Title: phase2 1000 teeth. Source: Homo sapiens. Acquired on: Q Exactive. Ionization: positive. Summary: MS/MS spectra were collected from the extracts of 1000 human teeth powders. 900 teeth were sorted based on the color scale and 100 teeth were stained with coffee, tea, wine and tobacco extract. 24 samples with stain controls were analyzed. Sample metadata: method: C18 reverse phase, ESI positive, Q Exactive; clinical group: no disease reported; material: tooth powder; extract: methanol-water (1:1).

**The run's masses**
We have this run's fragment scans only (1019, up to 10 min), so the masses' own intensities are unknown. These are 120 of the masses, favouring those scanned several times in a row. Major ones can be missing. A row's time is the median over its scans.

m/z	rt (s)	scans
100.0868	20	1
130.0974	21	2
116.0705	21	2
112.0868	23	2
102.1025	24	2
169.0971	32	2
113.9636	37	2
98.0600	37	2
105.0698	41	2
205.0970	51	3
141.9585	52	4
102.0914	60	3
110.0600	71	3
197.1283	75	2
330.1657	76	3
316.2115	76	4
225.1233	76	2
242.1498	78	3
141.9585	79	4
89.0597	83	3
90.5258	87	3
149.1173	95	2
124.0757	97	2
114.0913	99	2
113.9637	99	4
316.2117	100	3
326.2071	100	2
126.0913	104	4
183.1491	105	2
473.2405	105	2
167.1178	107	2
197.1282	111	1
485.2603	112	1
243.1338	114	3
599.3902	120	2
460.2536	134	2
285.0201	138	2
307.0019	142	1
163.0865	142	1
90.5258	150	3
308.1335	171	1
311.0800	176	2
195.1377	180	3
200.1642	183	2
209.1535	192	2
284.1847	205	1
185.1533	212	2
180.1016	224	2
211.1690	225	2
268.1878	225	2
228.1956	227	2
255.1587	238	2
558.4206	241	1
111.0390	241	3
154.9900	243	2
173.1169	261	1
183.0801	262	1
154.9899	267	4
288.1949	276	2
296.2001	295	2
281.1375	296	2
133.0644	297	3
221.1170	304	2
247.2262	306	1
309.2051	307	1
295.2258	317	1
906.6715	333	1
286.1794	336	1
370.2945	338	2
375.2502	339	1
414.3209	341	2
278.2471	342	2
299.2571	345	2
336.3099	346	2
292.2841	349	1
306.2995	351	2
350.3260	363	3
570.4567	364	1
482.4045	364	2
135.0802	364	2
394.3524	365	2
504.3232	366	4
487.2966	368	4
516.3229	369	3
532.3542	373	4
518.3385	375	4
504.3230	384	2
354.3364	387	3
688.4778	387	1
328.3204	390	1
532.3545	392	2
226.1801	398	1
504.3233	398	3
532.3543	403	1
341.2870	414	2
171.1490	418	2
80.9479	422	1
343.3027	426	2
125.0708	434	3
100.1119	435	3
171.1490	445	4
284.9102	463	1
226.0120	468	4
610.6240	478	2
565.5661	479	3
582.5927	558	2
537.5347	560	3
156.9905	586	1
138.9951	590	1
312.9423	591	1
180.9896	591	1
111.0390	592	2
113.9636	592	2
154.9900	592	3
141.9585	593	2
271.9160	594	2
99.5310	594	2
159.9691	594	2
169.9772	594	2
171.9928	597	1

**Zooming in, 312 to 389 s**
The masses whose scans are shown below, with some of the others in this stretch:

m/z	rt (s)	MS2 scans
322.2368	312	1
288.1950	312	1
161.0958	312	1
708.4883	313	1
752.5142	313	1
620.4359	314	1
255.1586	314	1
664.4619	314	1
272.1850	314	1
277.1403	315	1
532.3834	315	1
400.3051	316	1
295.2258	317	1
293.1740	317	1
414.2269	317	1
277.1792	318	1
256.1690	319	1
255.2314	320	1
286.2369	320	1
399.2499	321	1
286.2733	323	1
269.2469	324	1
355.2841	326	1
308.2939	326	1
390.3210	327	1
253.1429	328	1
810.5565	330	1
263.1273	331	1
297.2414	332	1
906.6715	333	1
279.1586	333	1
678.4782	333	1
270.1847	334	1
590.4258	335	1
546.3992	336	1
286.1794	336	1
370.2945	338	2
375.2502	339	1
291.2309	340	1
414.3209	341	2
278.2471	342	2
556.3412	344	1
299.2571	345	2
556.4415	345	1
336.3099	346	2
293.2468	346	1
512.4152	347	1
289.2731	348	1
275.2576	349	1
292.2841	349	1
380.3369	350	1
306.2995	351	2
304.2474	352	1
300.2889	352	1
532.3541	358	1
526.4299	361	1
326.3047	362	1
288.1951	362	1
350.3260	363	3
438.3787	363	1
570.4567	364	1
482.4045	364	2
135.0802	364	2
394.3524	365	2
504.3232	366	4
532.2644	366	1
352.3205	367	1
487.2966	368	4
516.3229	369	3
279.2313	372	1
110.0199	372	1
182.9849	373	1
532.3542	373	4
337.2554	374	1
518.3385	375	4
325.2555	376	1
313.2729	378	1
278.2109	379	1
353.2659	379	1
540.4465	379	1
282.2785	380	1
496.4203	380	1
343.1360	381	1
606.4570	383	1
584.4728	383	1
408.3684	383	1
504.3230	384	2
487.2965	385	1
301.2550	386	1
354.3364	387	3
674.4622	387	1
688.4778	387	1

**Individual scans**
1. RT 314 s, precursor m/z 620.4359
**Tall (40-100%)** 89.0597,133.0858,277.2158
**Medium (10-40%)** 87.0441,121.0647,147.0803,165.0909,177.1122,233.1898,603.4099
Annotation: Level 3: related to the [M+NH4]+ ion of Nonoxynol-9, CCCCCCCCCc1ccc(OCCOCCOCCOCCOCCOCCOCCOCCOCCO)cc1, with -CH2 (-14.0157 Da). 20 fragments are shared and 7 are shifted. So [M+NH4]+ of C32H58O10. Likely change: one CH2 fewer (demethylated form or lower homolog). Treat the relationship as a lead only.
Annotated peaks: 87.0441 C4H7O2+ | 89.0597 C4H9O2+ | 121.0647 C8H9O+ | 133.0858 C6H13O3+ | 147.0803 C10H11O+ | 165.0909 C10H13O2+ | 177.1122 C8H17O4+ | 233.1898 C16H25O+ | 277.2158 C18H29O2+ | 603.4099 C32H59O10+

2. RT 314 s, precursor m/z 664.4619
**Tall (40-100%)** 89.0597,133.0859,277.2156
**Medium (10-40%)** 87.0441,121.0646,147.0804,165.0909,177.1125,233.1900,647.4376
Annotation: Level 3: related to the [M+NH4]+ ion of Nonoxynol-9, CCCCCCCCCc1ccc(OCCOCCOCCOCCOCCOCCOCCOCCOCCO)cc1, with +CH2O (+30.0106 Da). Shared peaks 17, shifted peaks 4. That gives C34H62O11 ([M+NH4]+). The formula is firmer than the structure.
Annotated peaks: 87.0441 C4H7O2+ | 89.0597 C4H9O2+ | 121.0646 C8H9O+ | 133.0859 C6H13O3+ | 147.0804 C10H11O+ | 165.0909 C10H13O2+ | 177.1125 C8H17O4+ | 277.2156 C18H29O2+ | 647.4376 C34H63O11+

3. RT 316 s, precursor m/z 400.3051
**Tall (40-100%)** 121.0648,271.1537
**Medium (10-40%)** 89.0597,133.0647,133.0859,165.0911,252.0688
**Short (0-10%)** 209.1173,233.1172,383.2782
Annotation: Composition C22H42NO5+; not identified further.
Annotated peaks: 121.0648 C8H9O+ | 133.0647 C9H9O+ | 165.0911 C10H13O2+ | 209.1173 C12H17O3+ | 271.1537 C14H23O5+ | 383.2782 C22H39O5+

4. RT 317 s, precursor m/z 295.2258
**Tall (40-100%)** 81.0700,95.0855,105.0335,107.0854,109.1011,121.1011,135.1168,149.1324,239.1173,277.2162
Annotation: Composition C18H31O3+; not identified further.
Annotated peaks: 81.0700 C6H9+ | 95.0855 C7H11+ | 105.0335 C7H5O+ | 107.0854 C8H11+ | 109.1011 C8H13+ | 121.1011 C9H13+ | 135.1168 C10H15+ | 149.1324 C11H17+ | 277.2162 C18H29O2+

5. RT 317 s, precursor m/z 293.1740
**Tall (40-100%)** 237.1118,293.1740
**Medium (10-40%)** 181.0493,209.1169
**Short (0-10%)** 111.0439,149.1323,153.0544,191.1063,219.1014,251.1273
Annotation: C17H25O4+; most likely C17H24O4 as [M+H]+. No structure assigned.
Annotated peaks: 111.0439 C6H7O2+ | 149.1323 C11H17+ | 153.0544 C8H9O3+ | 181.0493 C9H9O4+ | 191.1063 C12H15O2+ | 209.1169 C12H17O3+ | 219.1014 C13H15O3+ | 237.1118 C13H17O4+ | 251.1273 C14H19O4+ | 293.1740 C17H25O4+ (precursor)

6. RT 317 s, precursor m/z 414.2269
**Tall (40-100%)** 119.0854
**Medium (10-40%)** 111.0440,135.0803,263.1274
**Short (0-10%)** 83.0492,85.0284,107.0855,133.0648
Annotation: Composition C24H32NO5+; not identified further.
Annotated peaks: 83.0492 C5H7O+ | 107.0855 C8H11+ | 111.0440 C6H7O2+ | 119.0854 C9H11+ | 135.0803 C9H11O+ | 263.1274 C15H19O4+

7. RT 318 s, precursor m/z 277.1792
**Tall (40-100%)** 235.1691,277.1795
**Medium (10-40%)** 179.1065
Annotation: Composition C17H25O3+; not identified further.
Annotated peaks: 179.1065 C11H15O2+ | 235.1691 C15H23O2+ | 277.1795 C17H25O3+ (precursor)

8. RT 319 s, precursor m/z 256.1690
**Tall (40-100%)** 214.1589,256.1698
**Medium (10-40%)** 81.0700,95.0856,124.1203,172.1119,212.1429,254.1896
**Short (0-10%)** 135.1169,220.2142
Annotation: Composition C17H22NO+; not identified further.
Annotated peaks: 81.0700 C6H9+ | 95.0856 C7H11+ | 135.1169 C10H15+ | 172.1119 C12H14N+ | 212.1429 C15H18N+ | 214.1589 C15H20N+ | 256.1698 C17H22NO+ (precursor)

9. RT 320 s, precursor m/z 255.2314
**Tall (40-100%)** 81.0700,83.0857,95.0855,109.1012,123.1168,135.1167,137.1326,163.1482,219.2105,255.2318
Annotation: Composition C16H31O2+; not identified further.
Annotated peaks: 81.0700 C6H9+ | 83.0857 C6H11+ | 95.0855 C7H11+ | 109.1012 C8H13+ | 123.1168 C9H15+ | 135.1167 C10H15+ | 137.1326 C10H17+ | 219.2105 C16H27+ | 255.2318 C16H31O2+ (precursor)

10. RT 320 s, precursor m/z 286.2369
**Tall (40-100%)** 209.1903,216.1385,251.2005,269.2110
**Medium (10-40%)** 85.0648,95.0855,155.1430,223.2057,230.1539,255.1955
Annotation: Composition C16H32NO3+; not identified further.
Annotated peaks: 85.0648 C5H9O+ | 95.0855 C7H11+ | 155.1430 C10H19O+ | 209.1903 C14H25O+ | 223.2057 C15H27O+ | 251.2005 C16H27O2+ | 255.1955 C15H27O3+ | 269.2110 C16H29O3+

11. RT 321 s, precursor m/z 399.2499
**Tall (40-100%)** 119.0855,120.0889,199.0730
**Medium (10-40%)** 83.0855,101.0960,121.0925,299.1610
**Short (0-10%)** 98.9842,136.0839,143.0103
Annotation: C18H39O7P, seen as [M+H]+; assigned to Tri(butoxyethyl)phosphate, CCCCOCCOP(=O)(OCCOCCCC)OCCOCCCC.
Annotated peaks: 83.0855 C6H11+ | 98.9842 H4O4P+ | 101.0960 C6H13O+ | 119.0855 C9H11+ | 143.0103 C2H8O5P+ | 199.0730 C6H16O5P+ | 299.1610 C12H28O6P+
Possible structures for C18H39O7P [M+H]+ (probability): 92% Tri(butoxyethyl)phosphate, CCCCOCCOP(=O)(OCCOCCCC)OCCOCCCC | 8% not listed

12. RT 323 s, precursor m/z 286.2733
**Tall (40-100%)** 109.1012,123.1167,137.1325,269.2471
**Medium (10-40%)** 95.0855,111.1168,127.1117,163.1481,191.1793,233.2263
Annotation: C17H36NO2+; most likely C17H32O2 as [M+NH4]+. No structure assigned.
Annotated peaks: 95.0855 C7H11+ | 109.1012 C8H13+ | 111.1168 C8H15+ | 123.1167 C9H15+ | 127.1117 C8H15O+ | 137.1325 C10H17+ | 191.1793 C14H23+ | 233.2263 C17H29+ | 269.2471 C17H33O2+

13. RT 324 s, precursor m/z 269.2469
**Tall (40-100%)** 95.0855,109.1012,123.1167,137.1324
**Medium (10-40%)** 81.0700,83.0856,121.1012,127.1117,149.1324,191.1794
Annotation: Appears at about the same time as scan 12, and the two masses fit one molecule, C17H32O2, as [M+NH4]+ there and [M+H]+ here. That would make the ion C17H33O2+.
Annotated peaks: 81.0700 C6H9+ | 83.0856 C6H11+ | 95.0855 C7H11+ | 109.1012 C8H13+ | 121.1012 C9H13+ | 123.1167 C9H15+ | 127.1117 C8H15O+ | 137.1324 C10H17+ | 191.1794 C14H23+

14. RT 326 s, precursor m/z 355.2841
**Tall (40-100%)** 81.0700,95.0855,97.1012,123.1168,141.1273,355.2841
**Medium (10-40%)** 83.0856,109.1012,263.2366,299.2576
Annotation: Composition C21H39O4+; not identified further.
Annotated peaks: 81.0700 C6H9+ | 83.0856 C6H11+ | 95.0855 C7H11+ | 97.1012 C7H13+ | 109.1012 C8H13+ | 123.1168 C9H15+ | 141.1273 C9H17O+ | 263.2366 C18H31O+ | 299.2576 C18H35O3+ | 355.2841 C21H39O4+ (precursor)

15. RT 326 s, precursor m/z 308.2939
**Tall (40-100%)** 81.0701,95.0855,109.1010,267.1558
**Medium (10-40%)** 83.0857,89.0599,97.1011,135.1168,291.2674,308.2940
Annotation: Composition C20H38NO+; not identified further.
Annotated peaks: 81.0701 C6H9+ | 83.0857 C6H11+ | 95.0855 C7H11+ | 97.1011 C7H13+ | 109.1010 C8H13+ | 135.1168 C10H15+ | 291.2674 C20H35O+ | 308.2940 C20H38NO+ (precursor)

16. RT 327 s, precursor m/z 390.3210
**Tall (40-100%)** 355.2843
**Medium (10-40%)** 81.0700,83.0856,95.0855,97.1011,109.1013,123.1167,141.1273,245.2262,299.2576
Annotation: Composition C21H44NO5+; not identified further.
Annotated peaks: 81.0700 C6H9+ | 83.0856 C6H11+ | 95.0855 C7H11+ | 97.1011 C7H13+ | 109.1013 C8H13+ | 123.1167 C9H15+ | 141.1273 C9H17O+ | 245.2262 C18H29+ | 299.2576 C18H35O3+ | 355.2843 C21H39O4+

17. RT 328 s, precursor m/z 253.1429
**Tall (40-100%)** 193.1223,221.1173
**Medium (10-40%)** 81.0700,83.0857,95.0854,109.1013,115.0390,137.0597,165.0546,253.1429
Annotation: C14H21O4+; most likely C14H20O4 as [M+H]+. No structure assigned.
Annotated peaks: 81.0700 C6H9+ | 83.0857 C6H11+ | 95.0854 C7H11+ | 109.1013 C8H13+ | 115.0390 C5H7O3+ | 137.0597 C8H9O2+ | 165.0546 C9H9O3+ | 193.1223 C12H17O2+ | 221.1173 C13H17O3+ | 253.1429 C14H21O4+ (precursor)
Possible structures for C14H20O4 [M+H]+ (probability): 9% COC(=O)CCC(=O)C1=C(C)C(=O)CCC1(C)C (in silico) | 7% COC(=O)C1(C)CC2C(=O)CC1(C)C(=O)C2(C)C | 84% not listed

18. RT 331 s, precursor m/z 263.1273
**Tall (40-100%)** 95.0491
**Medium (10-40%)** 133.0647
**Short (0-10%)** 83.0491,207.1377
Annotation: Composition C15H19O4+; not identified further.
Annotated peaks: 95.0491 C6H7O+ | 133.0647 C9H9O+ | 207.1377 C13H19O2+

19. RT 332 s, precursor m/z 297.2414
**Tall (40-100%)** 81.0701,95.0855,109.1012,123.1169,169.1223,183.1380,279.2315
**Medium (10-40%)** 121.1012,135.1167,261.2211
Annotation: Composition C18H33O3+; not identified further.
Annotated peaks: 81.0701 C6H9+ | 95.0855 C7H11+ | 109.1012 C8H13+ | 121.1012 C9H13+ | 123.1169 C9H15+ | 135.1167 C10H15+ | 169.1223 C10H17O2+ | 183.1380 C11H19O2+ | 261.2211 C18H29O+ | 279.2315 C18H31O2+

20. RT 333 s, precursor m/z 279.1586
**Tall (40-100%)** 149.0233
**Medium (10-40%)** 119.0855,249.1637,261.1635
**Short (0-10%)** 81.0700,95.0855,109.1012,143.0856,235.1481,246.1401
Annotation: C16H23O4+; most likely C16H22O4 as [M+H]+. No structure assigned.
Annotated peaks: 81.0700 C6H9+ | 95.0855 C7H11+ | 119.0855 C9H11+ | 149.0233 C8H5O3+
Possible structures for C16H22O4 [M+H]+ (probability): 23% Dibutyl phthalate, CCCCOC(=O)c1ccccc1C(=O)OCCCC | 3% Octyl hydrogen phthalate, CCCCCCCCOC(=O)c1ccccc1C(=O)O | 74% not listed

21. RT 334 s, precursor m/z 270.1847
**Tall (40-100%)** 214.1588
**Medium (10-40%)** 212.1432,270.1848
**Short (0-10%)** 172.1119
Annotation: C18H24NO+; most likely C18H23NO as [M+H]+. No structure assigned.
Annotated peaks: 172.1119 C12H14N+ | 212.1432 C15H18N+ | 214.1588 C15H20N+ | 270.1848 C18H24NO+ (precursor)

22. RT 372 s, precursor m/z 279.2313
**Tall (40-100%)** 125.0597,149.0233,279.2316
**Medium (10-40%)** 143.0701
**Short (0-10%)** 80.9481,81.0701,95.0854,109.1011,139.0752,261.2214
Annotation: Best ion formula, uncertain: C18H31O2+.

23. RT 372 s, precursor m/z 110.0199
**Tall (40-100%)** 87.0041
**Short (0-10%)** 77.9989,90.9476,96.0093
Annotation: Likely inorganic or metal-containing ion. This scan alone may not settle the call.

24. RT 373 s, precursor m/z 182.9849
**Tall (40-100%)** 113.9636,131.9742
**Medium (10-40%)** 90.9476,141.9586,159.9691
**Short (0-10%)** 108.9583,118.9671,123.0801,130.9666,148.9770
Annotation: Likely inorganic or metal-containing ion.

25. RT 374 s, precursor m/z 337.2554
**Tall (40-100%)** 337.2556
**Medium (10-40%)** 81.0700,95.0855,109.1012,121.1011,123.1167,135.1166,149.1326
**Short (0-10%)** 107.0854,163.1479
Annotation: Tentative formulas, best first: C21H37OS+, score 0.89. Under C21H37OS+: assigned product ions: 163.1479 C12H19+, 149.1326 C11H17+, 135.1166 C10H15+, 123.1167 C9H15+, 121.1011 C9H13+, 109.1012 C8H13+, 107.0854 C8H11+, 95.0855 C7H11+, 81.0700 C6H9+.

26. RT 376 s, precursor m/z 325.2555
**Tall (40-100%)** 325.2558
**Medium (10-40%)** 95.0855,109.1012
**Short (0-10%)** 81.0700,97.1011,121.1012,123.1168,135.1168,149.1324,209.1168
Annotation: Best ion formula, uncertain: C20H37OS+.
Annotated peaks: 81.0700 C6H9+ | 95.0855 C7H11+ | 97.1011 C7H13+ | 109.1012 C8H13+ | 121.1012 C9H13+ | 123.1168 C9H15+ | 135.1168 C10H15+ | 149.1324 C11H17+ | 325.2558 C20H37OS+ (precursor)

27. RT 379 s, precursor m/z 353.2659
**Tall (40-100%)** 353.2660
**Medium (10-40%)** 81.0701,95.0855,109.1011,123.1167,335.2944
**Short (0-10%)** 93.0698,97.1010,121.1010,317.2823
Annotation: Composition C19H38NaO4+; not identified further. This scan alone may not settle the call.
Annotated peaks: 81.0701 C6H9+ | 93.0698 C7H9+ | 95.0855 C7H11+ | 97.1010 C7H13+ | 109.1011 C8H13+ | 121.1010 C9H13+ | 123.1167 C9H15+ | 353.2660 C19H38NaO4+ (precursor)

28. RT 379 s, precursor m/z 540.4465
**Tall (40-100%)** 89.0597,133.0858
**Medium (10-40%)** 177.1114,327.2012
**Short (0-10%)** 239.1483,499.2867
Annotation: [M+NH4]+ of C28H58O8; a weak lead is CCCCCCCCCCCCCCOCCOCCOCCOCCOCCOCCOCCO or something close to it. Likely class: Organooxygen compounds.
Annotated peaks: 327.2012 C14H31O8+

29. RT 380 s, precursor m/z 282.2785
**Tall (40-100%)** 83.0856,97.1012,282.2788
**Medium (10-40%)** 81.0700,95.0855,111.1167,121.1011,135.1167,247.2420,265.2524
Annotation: Tentatively the lipid FA 18:1 amide (C18H35NO, [M+H]+).
Annotated peaks: 81.0700 C6H9+ | 83.0856 C6H11+ | 95.0855 C7H11+ | 97.1012 C7H13+ | 111.1167 C8H15+ | 121.1011 C9H13+ | 135.1167 C10H15+ | 247.2420 C18H31+ | 265.2524 C18H33O+ | 282.2788 C18H36NO+ (precursor)

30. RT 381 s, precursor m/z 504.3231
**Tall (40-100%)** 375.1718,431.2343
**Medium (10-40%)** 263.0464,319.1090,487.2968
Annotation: [M+NH4]+ of C29H43O4P; best candidate, uncertain: CC(C)(C)c1cc2c(c(C(C)(C)C)c1)OP(=O)(O)Oc1c(cc(C(C)(C)C)cc1C(C)(C)C)C2.
Annotated peaks: 263.0464 C13H12O4P+ | 319.1090 C17H20O4P+ | 375.1718 C21H28O4P+ | 431.2343 C25H36O4P+ | 487.2968 C29H44O4P+
Possible structures for C29H43O4P [M+NH4]+ (probability): 63% CC(C)(C)c1cc2c(c(C(C)(C)C)c1)OP(=O)(O)Oc1c(cc(C(C)(C)C)cc1C(C)(C)C)C2 | 37% not listed

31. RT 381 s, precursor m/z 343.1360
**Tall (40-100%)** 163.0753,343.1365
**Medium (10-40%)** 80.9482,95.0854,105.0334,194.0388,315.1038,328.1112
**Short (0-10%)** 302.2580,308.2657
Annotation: Tentative formulas, best first: C20H23O3S+, score 0.53; C14H24NaO8+, score 0.39. Under C20H23O3S+: assigned ions: 315.1038 C18H19O3S+, 163.0753 C10H11O2+, 105.0334 C7H5O+, 95.0854 C7H11+.

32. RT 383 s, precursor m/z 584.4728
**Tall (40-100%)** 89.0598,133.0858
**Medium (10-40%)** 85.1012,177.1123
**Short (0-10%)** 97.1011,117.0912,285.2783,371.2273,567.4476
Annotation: [M+NH4]+ of C30H62O9; a weak lead is CCCCCCCCCCCCCCOCCOCCOCCOCCOCCOCCOCCOCCO or something close to it. Likely class: Organooxygen compounds.
Annotated peaks: 85.1012 C6H13+ | 89.0598 C4H9O2+ | 97.1011 C7H13+ | 117.0912 C6H13O2+ | 133.0858 C6H13O3+ | 177.1123 C8H17O4+ | 285.2783 C18H37O2+ | 371.2273 C16H35O9+ | 567.4476 C30H63O9+

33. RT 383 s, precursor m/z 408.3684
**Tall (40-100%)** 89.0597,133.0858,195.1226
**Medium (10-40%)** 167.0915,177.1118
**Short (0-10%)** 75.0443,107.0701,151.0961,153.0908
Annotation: [M+NH4]+ of C22H46O5; a weak lead is 2-[2-[2-(2-tetradecoxyethoxy)ethoxy]ethoxy]ethanol, CCCCCCCCCCCCCCOCCOCCOCCOCCO or something close to it.
Annotated peaks: 75.0443 C3H7O2+ | 107.0701 C4H11O3+ | 151.0961 C6H15O4+ | 153.0908 C9H13O2+ | 167.0915 C6H15O5+ | 195.1226 C8H19O5+

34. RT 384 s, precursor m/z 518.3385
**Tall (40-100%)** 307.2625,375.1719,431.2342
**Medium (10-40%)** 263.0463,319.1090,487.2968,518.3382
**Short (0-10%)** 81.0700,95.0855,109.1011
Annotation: Mass differences fit CH5N to 487.2968. Low-mass fragments fit 95.0855 C7H11+, 81.0700 C6H9+. Tentative formulas, best first: C30H49NO4P+, score 0.41.

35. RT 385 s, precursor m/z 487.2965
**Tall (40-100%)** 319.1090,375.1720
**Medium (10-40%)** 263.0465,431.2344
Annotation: Comes out with scan 30, and together they fit one molecule, C29H43O4P, as [M+NH4]+ there and [M+H]+ here. [M+H]+ of C29H43O4P; best candidate, uncertain: CC(C)(C)c1cc2c(c(C(C)(C)C)c1)OP(=O)(O)Oc1c(cc(C(C)(C)C)cc1C(C)(C)C)C2.
Annotated peaks: 263.0465 C13H12O4P+ | 319.1090 C17H20O4P+ | 375.1720 C21H28O4P+ | 431.2344 C25H36O4P+
Possible structures for C29H43O4P [M+H]+ (probability): 54% CC(C)(C)c1cc2c(c(C(C)(C)C)c1)OP(=O)(O)Oc1c(cc(C(C)(C)C)cc1C(C)(C)C)C2 | 4% CC(C)(C)c1ccc2c(C(C)(C)C)c1Cc1c(C(C)(C)C)ccc(c1C(C)(C)C)OP(=O)(O)O2 | 4% COP1(=O)Oc2c(cc(C(C)(C)C)cc2C(C)(C)C)-c2cc(C(C)(C)C)cc(C(C)(C)C)c2O1 | 4% CC(C)(C)c1cc2c(c(C(C)(C)C)c1)Cc1c(cc(C(C)(C)C)cc1C(C)(C)C)OP(=O)(O)O2 | 34% not listed

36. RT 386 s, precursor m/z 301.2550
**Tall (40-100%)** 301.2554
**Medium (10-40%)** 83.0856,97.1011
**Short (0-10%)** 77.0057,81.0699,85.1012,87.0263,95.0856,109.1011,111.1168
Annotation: C18H37OS+; most likely C18H36OS as [M+H]+. No structure assigned.
Annotated peaks: 77.0057 C2H5OS+ | 81.0699 C6H9+ | 83.0856 C6H11+ | 85.1012 C6H13+ | 87.0263 C4H7S+ | 95.0856 C7H11+ | 97.1011 C7H13+ | 109.1011 C8H13+ | 111.1168 C8H15+ | 301.2554 C18H37OS+ (precursor)

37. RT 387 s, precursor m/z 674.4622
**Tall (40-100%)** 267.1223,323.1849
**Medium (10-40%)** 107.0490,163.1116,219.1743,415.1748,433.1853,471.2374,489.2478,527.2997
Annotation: Likely CC(C)(C)c1cc(CCC(=O)OCC(CO)(CO)COC(=O)CCc2cc(C(C)(C)C)c(O)c(C(C)(C)C)c2)cc(C(C)(C)C)c1O (C39H60O8, [M+NH4]+).
Annotated peaks: 107.0490 C7H7O+ hydroxybenzyl | 163.1116 C11H15O+ | 219.1743 C15H23O+ | 267.1223 C14H19O5+ | 323.1849 C18H27O5+ | 433.1853 C23H29O8+ | 489.2478 C27H37O8+
Possible structures for C39H60O8 [M+NH4]+ (probability): 77% CC(C)(C)c1cc(CCC(=O)OCC(CO)(CO)COC(=O)CCc2cc(C(C)(C)C)c(O)c(C(C)(C)C)c2)cc(C(C)(C)C)c1O | 23% not listed

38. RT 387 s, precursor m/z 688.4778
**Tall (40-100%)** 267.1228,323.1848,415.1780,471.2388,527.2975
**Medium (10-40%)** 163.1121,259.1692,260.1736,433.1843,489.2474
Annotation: C40H66NO8+; most likely C40H62O8 as [M+NH4]+. No structure assigned.
Annotated peaks: 163.1121 C11H15O+ | 259.1692 C17H23O2+ | 267.1228 C14H19O5+ | 323.1848 C18H27O5+ | 433.1843 C23H29O8+ | 489.2474 C27H37O8+

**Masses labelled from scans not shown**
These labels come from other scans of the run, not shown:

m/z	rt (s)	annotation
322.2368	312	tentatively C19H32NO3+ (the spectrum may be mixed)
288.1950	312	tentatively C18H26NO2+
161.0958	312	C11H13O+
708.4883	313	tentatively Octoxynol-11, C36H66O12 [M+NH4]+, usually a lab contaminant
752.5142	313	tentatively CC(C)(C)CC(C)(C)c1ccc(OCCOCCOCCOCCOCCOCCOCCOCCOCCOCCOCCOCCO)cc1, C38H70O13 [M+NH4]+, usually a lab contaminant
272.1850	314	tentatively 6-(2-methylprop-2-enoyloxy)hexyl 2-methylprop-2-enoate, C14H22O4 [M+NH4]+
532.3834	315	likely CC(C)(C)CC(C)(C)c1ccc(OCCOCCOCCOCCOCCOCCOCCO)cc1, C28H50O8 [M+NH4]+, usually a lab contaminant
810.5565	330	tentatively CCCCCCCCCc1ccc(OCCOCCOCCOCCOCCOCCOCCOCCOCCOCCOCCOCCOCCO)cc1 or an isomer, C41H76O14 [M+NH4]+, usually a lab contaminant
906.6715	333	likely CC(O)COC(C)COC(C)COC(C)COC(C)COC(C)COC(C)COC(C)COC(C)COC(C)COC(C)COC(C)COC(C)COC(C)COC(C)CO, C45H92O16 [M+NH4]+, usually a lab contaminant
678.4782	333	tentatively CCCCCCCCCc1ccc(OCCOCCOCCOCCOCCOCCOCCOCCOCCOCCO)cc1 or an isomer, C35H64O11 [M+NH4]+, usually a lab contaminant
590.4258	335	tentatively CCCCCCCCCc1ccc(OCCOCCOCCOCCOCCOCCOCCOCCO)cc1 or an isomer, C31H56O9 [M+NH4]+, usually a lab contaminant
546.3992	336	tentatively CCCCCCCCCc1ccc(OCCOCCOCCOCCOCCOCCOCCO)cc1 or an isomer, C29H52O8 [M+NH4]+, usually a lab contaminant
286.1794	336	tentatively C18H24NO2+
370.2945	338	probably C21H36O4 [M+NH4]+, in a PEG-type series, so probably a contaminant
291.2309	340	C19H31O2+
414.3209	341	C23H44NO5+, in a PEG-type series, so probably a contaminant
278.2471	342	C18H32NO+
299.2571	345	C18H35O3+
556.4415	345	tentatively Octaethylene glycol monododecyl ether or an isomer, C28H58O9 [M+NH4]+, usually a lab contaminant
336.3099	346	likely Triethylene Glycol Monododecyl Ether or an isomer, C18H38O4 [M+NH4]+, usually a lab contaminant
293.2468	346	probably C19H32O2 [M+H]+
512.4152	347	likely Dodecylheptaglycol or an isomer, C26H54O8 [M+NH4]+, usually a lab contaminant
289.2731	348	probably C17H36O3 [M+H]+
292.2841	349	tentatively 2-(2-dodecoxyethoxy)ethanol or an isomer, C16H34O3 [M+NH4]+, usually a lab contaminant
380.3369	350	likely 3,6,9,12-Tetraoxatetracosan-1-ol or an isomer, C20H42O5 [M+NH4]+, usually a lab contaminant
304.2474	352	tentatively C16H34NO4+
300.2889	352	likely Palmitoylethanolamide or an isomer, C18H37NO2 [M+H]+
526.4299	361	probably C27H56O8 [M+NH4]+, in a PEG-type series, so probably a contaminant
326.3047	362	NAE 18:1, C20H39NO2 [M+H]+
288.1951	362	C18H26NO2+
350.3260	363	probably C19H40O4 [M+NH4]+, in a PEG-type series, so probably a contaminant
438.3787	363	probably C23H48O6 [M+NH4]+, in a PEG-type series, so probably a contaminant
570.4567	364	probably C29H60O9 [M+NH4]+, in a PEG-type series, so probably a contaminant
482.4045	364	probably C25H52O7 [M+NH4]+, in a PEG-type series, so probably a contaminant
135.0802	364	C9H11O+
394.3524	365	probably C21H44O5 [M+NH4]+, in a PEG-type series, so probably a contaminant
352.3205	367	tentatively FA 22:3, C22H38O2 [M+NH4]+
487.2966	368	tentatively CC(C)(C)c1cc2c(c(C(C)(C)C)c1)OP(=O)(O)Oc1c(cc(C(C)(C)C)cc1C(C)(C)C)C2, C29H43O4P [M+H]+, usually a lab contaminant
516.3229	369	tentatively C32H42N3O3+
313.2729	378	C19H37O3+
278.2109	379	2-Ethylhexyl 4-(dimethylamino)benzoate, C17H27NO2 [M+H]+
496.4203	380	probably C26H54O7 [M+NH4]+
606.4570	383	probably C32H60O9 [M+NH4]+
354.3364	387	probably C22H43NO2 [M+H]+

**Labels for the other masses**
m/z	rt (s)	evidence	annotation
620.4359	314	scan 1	probably C32H58O10 [M+NH4]+, in a PEG-type series, so probably a contaminant
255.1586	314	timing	probably [M+H]+ of the molecule that gives 272.1850 (C14H22O4)
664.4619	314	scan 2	probably C34H62O11 [M+NH4]+, in a PEG-type series, so probably a contaminant
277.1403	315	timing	probably [M+Na]+ of the molecule that gives 272.1850 (C14H22O4)
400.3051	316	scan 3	C22H42NO5+, in a PEG-type series, so probably a contaminant
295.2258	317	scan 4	C18H31O3+
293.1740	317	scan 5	probably C17H24O4 [M+H]+
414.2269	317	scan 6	C24H32NO5+
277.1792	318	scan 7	C17H25O3+
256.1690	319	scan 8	C17H22NO+
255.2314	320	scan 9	C16H31O2+
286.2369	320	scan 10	C16H32NO3+
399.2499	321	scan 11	Tri(butoxyethyl)phosphate, C18H39O7P [M+H]+, usually a lab contaminant
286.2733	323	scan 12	probably C17H32O2 [M+NH4]+
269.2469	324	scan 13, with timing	probably [M+H]+ of the molecule that gives 286.2733 (C17H32O2)
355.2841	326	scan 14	C21H39O4+
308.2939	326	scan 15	C20H38NO+
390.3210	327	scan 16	C21H44NO5+
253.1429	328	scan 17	probably C14H20O4 [M+H]+
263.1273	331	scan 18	C15H19O4+
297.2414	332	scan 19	C18H33O3+
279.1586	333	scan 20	probably C16H22O4 [M+H]+
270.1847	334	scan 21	probably C18H23NO [M+H]+
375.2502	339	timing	probably [M+Na]+ of the molecule that gives 370.2945 (C21H36O4), in a PEG-type series, so probably a contaminant
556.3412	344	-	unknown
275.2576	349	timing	probably [M+H]+ of the molecule that gives 292.2841 (tentatively 2-(2-dodecoxyethoxy)ethanol or an isomer), usually a lab contaminant
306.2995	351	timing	probably [M+NH4]+ of the molecule that gives 289.2731 (C17H36O3)
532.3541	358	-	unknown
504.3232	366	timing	probably [M+NH4]+ of the molecule that gives 487.2966 (C29H43O4P), usually a lab contaminant
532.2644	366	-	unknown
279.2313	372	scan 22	tentatively C18H31O2+
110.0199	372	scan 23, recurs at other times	probably an inorganic or metal-containing ion (perhaps background, or a peak's tail)
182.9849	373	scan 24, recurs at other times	probably an inorganic or metal-containing ion (perhaps background, or a peak's tail)
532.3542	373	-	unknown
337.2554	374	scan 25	unknown
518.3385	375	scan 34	unknown
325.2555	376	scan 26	tentatively C20H37OS+
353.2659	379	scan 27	probably C19H38NaO4+
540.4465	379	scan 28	tentatively CCCCCCCCCCCCCCOCCOCCOCCOCCOCCOCCOCCO or an isomer, C28H58O8 [M+NH4]+, usually a lab contaminant
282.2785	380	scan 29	tentatively FA 18:1 amide, C18H35NO [M+H]+, usually a lab contaminant
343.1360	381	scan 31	unknown
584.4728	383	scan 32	tentatively CCCCCCCCCCCCCCOCCOCCOCCOCCOCCOCCOCCOCCO or an isomer, C30H62O9 [M+NH4]+, usually a lab contaminant
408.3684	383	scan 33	tentatively 2-[2-[2-(2-tetradecoxyethoxy)ethoxy]ethoxy]ethanol or an isomer, C22H46O5 [M+NH4]+, usually a lab contaminant
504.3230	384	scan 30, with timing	probably [M+NH4]+ of the molecule that gives 487.2965 (C29H43O4P), usually a lab contaminant
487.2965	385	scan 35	tentatively CC(C)(C)c1cc2c(c(C(C)(C)C)c1)OP(=O)(O)Oc1c(cc(C(C)(C)C)cc1C(C)(C)C)C2, C29H43O4P [M+H]+, usually a lab contaminant
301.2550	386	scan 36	probably C18H36OS [M+H]+
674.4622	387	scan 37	likely CC(C)(C)c1cc(CCC(=O)OCC(CO)(CO)COC(=O)CCc2cc(C(C)(C)C)c(O)c(C(C)(C)C)c2)cc(C(C)(C)C)c1O, C39H60O8 [M+NH4]+, usually a lab contaminant
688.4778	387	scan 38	probably C40H62O8 [M+NH4]+

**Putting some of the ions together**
- At 314 s, 3 masses probably come from one molecule, tentatively 6-(2-methylprop-2-enoyloxy)hexyl 2-methylprop-2-enoate (C14H22O4): 272.1850 [M+NH4]+, 255.1586 [M+H]+ and 277.1403 [M+Na]+.
- At 323 s, 2 masses probably come from one molecule, C17H32O2: 286.2733 [M+NH4]+ and 269.2469 [M+H]+.
- At 338 s, 2 masses probably come from one molecule, C21H36O4, in a PEG-type series, so probably a contaminant: 370.2945 [M+NH4]+ and 375.2502 [M+Na]+.
- At 348 s, 2 masses probably come from one molecule, C17H36O3: 289.2731 [M+H]+ and 306.2995 [M+NH4]+.
- At 349 s, 2 masses probably come from one molecule, tentatively 2-(2-dodecoxyethoxy)ethanol or an isomer (C16H34O3), usually a lab contaminant: 292.2841 [M+NH4]+ and 275.2576 [M+H]+.
- At 368 s, 2 masses probably come from one molecule, tentatively CC(C)(C)c1cc2c(c(C(C)(C)C)c1)OP(=O)(O)Oc1c(cc(C(C)(C)C)cc1C(C)(C)C)C2 (C29H43O4P), usually a lab contaminant: 487.2966 [M+H]+ and 504.3232 [M+NH4]+.
- At 385 s, 2 masses probably come from one molecule, tentatively CC(C)(C)c1cc2c(c(C(C)(C)C)c1)OP(=O)(O)Oc1c(cc(C(C)(C)C)cc1C(C)(C)C)C2 (C29H43O4P), usually a lab contaminant: 487.2965 [M+H]+ and 504.3230 [M+NH4]+.